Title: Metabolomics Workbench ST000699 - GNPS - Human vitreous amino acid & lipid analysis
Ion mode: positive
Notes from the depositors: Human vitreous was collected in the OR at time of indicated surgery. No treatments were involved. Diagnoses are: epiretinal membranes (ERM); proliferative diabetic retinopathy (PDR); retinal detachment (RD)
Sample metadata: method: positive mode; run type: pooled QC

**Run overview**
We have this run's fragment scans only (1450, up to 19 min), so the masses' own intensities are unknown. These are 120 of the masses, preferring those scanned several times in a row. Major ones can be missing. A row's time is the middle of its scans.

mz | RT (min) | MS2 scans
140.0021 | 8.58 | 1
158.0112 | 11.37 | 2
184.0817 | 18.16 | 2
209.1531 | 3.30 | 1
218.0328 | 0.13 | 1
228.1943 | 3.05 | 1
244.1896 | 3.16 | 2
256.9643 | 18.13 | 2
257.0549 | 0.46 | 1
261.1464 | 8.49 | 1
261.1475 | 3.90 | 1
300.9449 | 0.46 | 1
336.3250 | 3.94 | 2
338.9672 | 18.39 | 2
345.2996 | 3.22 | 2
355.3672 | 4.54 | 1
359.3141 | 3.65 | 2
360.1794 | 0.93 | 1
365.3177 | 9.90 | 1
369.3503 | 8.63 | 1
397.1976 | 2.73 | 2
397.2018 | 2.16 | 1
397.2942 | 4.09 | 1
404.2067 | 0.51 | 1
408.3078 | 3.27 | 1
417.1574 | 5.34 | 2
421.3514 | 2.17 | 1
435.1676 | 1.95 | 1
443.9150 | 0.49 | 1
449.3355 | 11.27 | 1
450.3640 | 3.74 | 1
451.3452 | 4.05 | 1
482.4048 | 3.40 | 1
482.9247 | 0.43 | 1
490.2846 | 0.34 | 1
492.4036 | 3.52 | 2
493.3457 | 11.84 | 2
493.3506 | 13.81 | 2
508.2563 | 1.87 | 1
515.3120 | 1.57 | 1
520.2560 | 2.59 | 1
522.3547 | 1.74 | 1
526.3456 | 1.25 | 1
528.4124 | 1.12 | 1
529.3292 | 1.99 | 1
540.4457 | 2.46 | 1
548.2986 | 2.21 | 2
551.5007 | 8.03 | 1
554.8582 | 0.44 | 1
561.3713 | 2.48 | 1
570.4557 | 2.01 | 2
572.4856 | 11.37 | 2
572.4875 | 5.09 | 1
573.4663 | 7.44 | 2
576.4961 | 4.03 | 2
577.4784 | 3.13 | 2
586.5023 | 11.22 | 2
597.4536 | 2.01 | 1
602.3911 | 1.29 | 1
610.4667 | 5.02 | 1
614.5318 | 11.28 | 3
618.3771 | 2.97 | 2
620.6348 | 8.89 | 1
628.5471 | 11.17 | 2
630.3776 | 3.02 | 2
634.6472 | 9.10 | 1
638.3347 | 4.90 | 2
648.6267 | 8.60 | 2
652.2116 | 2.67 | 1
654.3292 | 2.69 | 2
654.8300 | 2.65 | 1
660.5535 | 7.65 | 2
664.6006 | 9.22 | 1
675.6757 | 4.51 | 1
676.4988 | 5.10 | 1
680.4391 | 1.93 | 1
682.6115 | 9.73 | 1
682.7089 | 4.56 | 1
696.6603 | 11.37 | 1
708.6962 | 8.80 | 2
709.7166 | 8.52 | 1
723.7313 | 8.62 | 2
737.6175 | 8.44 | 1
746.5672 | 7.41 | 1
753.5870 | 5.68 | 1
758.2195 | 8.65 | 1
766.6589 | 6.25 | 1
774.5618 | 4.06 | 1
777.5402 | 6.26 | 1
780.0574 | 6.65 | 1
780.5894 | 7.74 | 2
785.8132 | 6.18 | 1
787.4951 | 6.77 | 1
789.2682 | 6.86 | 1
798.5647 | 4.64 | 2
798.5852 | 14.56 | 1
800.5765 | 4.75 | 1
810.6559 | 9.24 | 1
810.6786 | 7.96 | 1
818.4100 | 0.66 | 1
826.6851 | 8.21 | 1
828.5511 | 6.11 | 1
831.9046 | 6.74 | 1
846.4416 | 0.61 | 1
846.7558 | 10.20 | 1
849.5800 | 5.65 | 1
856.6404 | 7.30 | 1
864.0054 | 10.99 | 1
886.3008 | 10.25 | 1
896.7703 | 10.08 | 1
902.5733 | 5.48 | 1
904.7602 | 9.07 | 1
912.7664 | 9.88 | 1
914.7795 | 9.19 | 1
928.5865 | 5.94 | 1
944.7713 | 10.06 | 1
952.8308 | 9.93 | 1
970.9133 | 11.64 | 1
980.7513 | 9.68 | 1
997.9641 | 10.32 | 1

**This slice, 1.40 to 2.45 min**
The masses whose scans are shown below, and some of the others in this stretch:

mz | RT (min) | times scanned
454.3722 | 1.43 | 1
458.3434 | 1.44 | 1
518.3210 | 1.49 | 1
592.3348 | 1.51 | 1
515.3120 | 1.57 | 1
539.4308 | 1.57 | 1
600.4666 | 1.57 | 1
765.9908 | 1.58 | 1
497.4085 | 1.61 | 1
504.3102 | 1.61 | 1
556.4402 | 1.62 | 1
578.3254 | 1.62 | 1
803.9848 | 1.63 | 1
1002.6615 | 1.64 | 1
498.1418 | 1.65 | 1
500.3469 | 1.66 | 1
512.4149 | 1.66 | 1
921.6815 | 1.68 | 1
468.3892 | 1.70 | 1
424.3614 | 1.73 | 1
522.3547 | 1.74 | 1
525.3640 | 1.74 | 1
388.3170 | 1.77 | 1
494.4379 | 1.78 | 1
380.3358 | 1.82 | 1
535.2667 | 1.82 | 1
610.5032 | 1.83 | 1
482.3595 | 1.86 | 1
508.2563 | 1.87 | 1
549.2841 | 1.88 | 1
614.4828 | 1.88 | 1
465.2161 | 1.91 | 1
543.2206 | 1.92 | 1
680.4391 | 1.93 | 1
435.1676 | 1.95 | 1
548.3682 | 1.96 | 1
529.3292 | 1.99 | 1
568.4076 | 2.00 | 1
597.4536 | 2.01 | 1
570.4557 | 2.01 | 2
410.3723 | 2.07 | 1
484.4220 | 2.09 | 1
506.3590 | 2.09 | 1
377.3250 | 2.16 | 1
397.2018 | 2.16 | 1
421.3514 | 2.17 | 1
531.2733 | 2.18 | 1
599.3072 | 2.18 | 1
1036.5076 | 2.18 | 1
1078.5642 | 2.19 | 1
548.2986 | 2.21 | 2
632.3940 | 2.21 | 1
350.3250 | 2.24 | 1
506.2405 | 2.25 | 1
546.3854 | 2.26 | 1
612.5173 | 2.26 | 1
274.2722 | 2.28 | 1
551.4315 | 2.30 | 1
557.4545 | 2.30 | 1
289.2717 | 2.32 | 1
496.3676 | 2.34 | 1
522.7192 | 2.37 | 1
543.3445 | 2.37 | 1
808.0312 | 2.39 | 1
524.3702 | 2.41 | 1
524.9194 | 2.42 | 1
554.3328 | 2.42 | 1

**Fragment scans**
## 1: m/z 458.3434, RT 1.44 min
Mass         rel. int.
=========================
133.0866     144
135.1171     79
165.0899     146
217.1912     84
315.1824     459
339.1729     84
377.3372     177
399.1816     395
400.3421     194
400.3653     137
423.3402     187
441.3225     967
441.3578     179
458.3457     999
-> Tentative composition C25H48NO6+. This scan alone may not settle the call.
Annotated peaks:
  458.3457 precursor
  441.3225 C25H45O6+ (loss of NH3)
  400.3421 C23H46NO4+ (loss of C2H2O2)
  315.1824 C16H27O6+ (loss of C9H21N)
  165.0899 C10H13O2+
  135.1171 C10H15+

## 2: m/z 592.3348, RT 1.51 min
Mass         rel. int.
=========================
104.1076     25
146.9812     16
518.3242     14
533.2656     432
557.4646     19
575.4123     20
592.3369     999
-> Likely the lipid LPC 22:5 (C30H52NO7P, [M+Na]+).
Annotated peaks:
  592.3369 precursor
  533.2656 C27H43NaO7P+ (loss of C3H9N)
  104.1076 C5H14NO+

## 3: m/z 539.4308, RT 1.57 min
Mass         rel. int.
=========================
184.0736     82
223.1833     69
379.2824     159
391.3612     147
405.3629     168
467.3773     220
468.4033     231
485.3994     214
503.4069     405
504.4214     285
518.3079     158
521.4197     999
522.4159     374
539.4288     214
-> Tentative composition C32H59O6+. This scan alone may not settle the call.
Annotated peaks:
  539.4288 precursor
  521.4197 C32H57O5+ (loss of H2O)
  503.4069 C32H55O4+ (loss of 2 H2O)
  485.3994 C32H53O3+ (loss of 3 H2O)
  379.2824 C23H39O4+ (loss of C9H20O2)

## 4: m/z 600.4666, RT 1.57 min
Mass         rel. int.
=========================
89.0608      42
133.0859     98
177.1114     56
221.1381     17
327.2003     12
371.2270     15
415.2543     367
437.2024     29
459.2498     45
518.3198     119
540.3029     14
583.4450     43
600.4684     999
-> [M+NH4]+ of C30H62O10; a weak lead is Polidocanol, CCCCCCCCCCCCOCCOCCOCCOCCOCCOCCOCCOCCOCCO or something close to it. Likely class: Organooxygen compounds.
Annotated peaks:
  600.4684 precursor
  583.4450 C30H63O10+ (loss of NH3)
  415.2543 C18H39O10+ (loss of C12H27N)
  371.2270 C16H35O9+
  221.1381 C10H21O5+
  177.1114 C8H17O4+
  133.0859 C6H13O3+
  89.0608 C4H9O2+

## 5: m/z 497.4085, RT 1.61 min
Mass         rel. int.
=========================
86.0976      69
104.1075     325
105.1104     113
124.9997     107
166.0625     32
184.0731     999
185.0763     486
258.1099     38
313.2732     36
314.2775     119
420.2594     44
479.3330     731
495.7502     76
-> By mass alone: 104.1075 C5H14NO+, 86.0976 C5H12N+.

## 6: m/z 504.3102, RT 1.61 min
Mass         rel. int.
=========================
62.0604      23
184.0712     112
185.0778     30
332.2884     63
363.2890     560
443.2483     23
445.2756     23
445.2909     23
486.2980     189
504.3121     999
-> Tentative composition C25H47NO7P+. Likely class: Glycerophospholipids.
Annotated peaks:
  504.3121 precursor
  486.2980 C25H45NO6P+ (loss of H2O)
  363.2890 C23H39O3+ (loss of C2H8NO4P)
  62.0604 C2H8NO+

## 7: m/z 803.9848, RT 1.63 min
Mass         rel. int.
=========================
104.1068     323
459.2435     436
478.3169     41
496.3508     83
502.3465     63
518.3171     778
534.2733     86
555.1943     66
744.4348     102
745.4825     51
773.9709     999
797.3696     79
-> Precursor loses CH2O to 773.9709. By mass alone: 104.1068 C5H14NO+.

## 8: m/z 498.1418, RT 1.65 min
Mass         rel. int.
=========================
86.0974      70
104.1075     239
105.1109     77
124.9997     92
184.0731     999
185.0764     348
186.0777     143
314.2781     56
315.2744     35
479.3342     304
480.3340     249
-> By mass alone: 104.1075 C5H14NO+, 86.0974 C5H12N+.

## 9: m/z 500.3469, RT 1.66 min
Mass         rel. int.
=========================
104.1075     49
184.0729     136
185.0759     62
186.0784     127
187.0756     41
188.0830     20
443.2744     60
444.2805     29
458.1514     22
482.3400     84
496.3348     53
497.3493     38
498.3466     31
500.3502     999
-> Candidate ion formulas, none certain: C29H46N3O4+, score 0.48. By mass alone: 104.1075 C5H14NO+.

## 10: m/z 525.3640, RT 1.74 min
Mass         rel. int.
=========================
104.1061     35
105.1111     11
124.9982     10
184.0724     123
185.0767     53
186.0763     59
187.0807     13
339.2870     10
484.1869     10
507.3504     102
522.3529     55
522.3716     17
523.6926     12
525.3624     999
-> By mass alone: 104.1061 C5H14NO+.

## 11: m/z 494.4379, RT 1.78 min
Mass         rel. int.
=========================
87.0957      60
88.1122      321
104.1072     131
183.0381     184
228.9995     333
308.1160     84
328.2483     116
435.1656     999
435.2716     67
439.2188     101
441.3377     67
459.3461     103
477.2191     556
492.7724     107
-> By mass alone: 104.1072 C5H14NO+, 88.1122 C5H14N+.

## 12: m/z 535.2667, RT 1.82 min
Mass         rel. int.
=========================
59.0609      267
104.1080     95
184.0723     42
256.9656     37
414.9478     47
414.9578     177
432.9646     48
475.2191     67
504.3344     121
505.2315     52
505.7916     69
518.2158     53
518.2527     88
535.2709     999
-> By mass alone: 104.1080 C5H14NO+, 59.0609 C2H7N2+.

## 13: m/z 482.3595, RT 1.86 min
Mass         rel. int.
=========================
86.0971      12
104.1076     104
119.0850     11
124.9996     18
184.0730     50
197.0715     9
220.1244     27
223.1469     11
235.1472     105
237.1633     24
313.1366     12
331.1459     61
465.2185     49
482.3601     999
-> The ion is C24H53NO6P+. Likely class: Glycerophospholipids.
Annotated peaks:
  482.3601 precursor
  237.1633 C18H21+
  184.0730 C5H15NO4P+
  124.9996 C2H6O4P+
  119.0850 C9H11+
  104.1076 C5H14NO+
  86.0971 C5H12N+

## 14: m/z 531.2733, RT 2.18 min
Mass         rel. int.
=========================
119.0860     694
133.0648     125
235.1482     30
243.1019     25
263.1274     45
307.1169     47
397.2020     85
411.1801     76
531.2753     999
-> Tentative composition C33H39O6+. This ion alone may not settle the call.
Annotated peaks:
  531.2753 precursor
  411.1801 C24H27O6+ (loss of C9H12)
  397.2020 C24H29O5+ (loss of C9H10O)
  307.1169 C16H19O6+
  263.1274 C15H19O4+
  235.1482 C18H19+
  133.0648 C9H9O+
  119.0860 C9H11+

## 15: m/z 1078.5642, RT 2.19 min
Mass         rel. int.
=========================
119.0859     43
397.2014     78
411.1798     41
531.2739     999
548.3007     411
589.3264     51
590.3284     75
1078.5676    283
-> Tentative composition C66H80NO12+. This ion alone may not settle the call. Much of the strong signal is not assigned to this ion.

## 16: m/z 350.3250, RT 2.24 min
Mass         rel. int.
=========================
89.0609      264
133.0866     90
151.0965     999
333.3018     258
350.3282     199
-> [M+NH4]+ of C19H40O4; a weak lead is 2-[2-(2-tridecoxyethoxy)ethoxy]ethanol, CCCCCCCCCCCCCOCCOCCOCCO or something close to it. Likely class: Organooxygen compounds.
Annotated peaks:
  350.3282 precursor
  333.3018 C19H41O4+ (loss of NH3)
  151.0965 C6H15O4+ (loss of C13H29N)

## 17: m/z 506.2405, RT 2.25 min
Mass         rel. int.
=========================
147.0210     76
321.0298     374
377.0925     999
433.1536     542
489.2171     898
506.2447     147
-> Ion C23H42NO7P2+, likely [M+NH4]+ of C23H38O7P2; structure open.
Annotated peaks:
  506.2447 precursor
  489.2171 C23H39O7P2+ (loss of NH3)
  433.1536 C19H31O7P2+ (loss of C4H11N)
  377.0925 C15H23O7P2+ (loss of C8H19N)
  321.0298 C11H15O7P2+ (loss of C12H27N)
  147.0210 C5H8O3P+
Ranked candidates for C23H38O7P2 [M+NH4]+:
  CC(C)(C)c1cc(C(C)(C)C)c(OP2OCC3(CO2)COP(=O)(O)OC3)c(C(C)(C)C)c1 (in silico) (18%)
  not listed (82%)

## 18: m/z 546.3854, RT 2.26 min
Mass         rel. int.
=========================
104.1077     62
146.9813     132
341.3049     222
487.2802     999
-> Tentative composition C27H58NNaO6P+.

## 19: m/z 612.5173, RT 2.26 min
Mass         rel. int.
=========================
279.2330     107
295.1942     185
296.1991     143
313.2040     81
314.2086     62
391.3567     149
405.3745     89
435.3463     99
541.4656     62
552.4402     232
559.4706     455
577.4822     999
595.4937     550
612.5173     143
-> Ion C36H70NO6+, likely [M+NH4]+ of C36H66O6; structure open.
Annotated peaks:
  612.5173 precursor
  595.4937 C36H67O6+ (loss of NH3)
  577.4822 C36H65O5+ (loss of H2O + NH3)
  559.4706 C36H63O4+ (loss of 2 H2O + NH3)
  541.4656 C36H61O3+
  405.3745 C27H49O2+
  391.3567 C26H47O2+
  296.1991 C20H26NO+
  279.2330 C18H31O2+

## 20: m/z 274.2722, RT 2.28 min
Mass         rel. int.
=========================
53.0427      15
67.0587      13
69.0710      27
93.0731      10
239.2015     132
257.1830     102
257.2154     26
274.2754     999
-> The ion is C16H36NO2+. This scan alone may not settle the call.

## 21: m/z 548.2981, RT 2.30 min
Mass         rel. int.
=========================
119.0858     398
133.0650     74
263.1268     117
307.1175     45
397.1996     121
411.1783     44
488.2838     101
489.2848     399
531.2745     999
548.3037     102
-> Tentative composition C33H42NO6+. This scan alone may not settle the call.
Annotated peaks:
  548.3037 precursor
  531.2745 C33H39O6+ (loss of NH3)
  411.1783 C24H27O6+ (loss of C9H15N)
  397.1996 C24H29O5+ (loss of C9H13NO)
  307.1175 C16H19O6+
  263.1268 C15H19O4+
  133.0650 C9H9O+
  119.0858 C9H11+

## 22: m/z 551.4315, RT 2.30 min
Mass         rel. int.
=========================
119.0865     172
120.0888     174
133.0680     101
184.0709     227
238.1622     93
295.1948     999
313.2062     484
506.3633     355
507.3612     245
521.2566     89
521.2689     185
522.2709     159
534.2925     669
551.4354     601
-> By mass alone: 119.0865 C9H11+.

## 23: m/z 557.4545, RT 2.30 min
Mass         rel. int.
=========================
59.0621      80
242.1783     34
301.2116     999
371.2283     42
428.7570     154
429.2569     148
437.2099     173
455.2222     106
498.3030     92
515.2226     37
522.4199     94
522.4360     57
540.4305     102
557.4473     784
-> Tentative composition C31H61N2O6+. This ion alone may not settle the call.
Annotated peaks:
  557.4473 precursor
  301.2116 C15H29N2O4+

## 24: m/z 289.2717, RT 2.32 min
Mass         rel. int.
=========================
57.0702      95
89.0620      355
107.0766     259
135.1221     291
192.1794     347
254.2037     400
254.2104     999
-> Tentative composition C17H37O3+. This scan alone may not settle the call.

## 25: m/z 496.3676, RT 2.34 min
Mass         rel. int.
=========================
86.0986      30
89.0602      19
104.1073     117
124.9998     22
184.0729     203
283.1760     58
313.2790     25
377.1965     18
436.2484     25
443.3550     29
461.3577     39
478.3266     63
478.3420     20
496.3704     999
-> By mass alone: 104.1073 C5H14NO+, 89.0602 C4H9O2+.

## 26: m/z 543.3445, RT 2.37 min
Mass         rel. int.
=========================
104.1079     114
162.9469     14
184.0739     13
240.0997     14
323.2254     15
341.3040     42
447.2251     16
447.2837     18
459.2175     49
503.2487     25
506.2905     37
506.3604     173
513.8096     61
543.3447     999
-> By mass alone: 104.1079 C5H14NO+.

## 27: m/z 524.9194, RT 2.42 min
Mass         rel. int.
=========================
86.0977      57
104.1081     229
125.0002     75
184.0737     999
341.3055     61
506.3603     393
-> By mass alone: 104.1081 C5H14NO+, 86.0977 C5H12N+.

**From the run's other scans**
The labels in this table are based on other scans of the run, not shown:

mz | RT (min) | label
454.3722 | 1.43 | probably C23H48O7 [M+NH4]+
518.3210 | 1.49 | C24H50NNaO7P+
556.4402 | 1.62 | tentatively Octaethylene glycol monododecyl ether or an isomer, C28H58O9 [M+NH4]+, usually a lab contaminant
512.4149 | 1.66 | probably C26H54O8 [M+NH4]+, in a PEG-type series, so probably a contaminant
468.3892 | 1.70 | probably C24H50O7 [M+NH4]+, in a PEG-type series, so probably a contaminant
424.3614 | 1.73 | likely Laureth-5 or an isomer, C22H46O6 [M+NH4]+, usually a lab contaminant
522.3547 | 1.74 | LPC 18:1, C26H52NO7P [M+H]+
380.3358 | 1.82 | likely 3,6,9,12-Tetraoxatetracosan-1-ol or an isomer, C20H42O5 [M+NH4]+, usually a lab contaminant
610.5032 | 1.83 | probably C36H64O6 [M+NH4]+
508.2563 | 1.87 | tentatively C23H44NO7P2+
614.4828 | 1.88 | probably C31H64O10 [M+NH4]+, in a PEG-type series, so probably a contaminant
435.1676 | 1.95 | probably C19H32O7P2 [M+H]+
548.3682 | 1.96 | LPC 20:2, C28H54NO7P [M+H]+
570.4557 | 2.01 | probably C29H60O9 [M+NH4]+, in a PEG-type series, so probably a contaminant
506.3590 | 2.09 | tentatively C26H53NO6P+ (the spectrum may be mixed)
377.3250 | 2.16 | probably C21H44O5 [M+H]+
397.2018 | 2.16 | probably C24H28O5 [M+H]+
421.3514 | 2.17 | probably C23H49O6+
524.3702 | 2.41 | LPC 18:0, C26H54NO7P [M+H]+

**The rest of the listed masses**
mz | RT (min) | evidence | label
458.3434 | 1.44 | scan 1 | tentatively C25H48NO6+
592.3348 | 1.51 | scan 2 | likely LPC 22:5, C30H52NO7P [M+Na]+
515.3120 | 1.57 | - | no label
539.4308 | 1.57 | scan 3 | tentatively C32H59O6+
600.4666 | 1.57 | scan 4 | tentatively Polidocanol or an isomer, C30H62O10 [M+NH4]+, usually a lab contaminant
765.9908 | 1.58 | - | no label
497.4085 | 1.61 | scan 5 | no label
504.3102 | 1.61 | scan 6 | tentatively C25H47NO7P+
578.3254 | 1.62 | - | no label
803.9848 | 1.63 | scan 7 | no label
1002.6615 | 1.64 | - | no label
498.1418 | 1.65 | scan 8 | no label
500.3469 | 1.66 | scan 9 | no label
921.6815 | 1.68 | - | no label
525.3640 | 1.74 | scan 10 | no label
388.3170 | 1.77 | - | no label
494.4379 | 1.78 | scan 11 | no label
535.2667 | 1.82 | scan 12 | no label
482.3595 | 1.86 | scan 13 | C24H53NO6P+
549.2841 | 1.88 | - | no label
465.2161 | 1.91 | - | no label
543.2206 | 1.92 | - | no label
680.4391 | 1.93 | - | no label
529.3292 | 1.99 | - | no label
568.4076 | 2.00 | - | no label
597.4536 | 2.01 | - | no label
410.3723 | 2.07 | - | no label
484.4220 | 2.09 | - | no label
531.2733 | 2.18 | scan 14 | tentatively C33H39O6+
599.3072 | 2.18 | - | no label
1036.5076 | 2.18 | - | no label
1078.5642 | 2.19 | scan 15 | tentatively C66H80NO12+ (the spectrum may be mixed)
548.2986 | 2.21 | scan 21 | tentatively C33H42NO6+
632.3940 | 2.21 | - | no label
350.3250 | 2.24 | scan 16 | tentatively 2-[2-(2-tridecoxyethoxy)ethoxy]ethanol or an isomer, C19H40O4 [M+NH4]+, usually a lab contaminant
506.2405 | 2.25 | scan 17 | probably C23H38O7P2 [M+NH4]+
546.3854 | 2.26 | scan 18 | tentatively C27H58NNaO6P+
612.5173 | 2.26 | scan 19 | probably C36H66O6 [M+NH4]+
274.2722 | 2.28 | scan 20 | probably C16H36NO2+
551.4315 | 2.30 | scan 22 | no label
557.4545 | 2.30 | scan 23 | tentatively C31H61N2O6+
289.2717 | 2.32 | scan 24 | tentatively C17H37O3+
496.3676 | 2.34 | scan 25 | no label
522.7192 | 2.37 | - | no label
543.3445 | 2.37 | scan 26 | no label
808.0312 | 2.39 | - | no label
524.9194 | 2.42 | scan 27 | no label
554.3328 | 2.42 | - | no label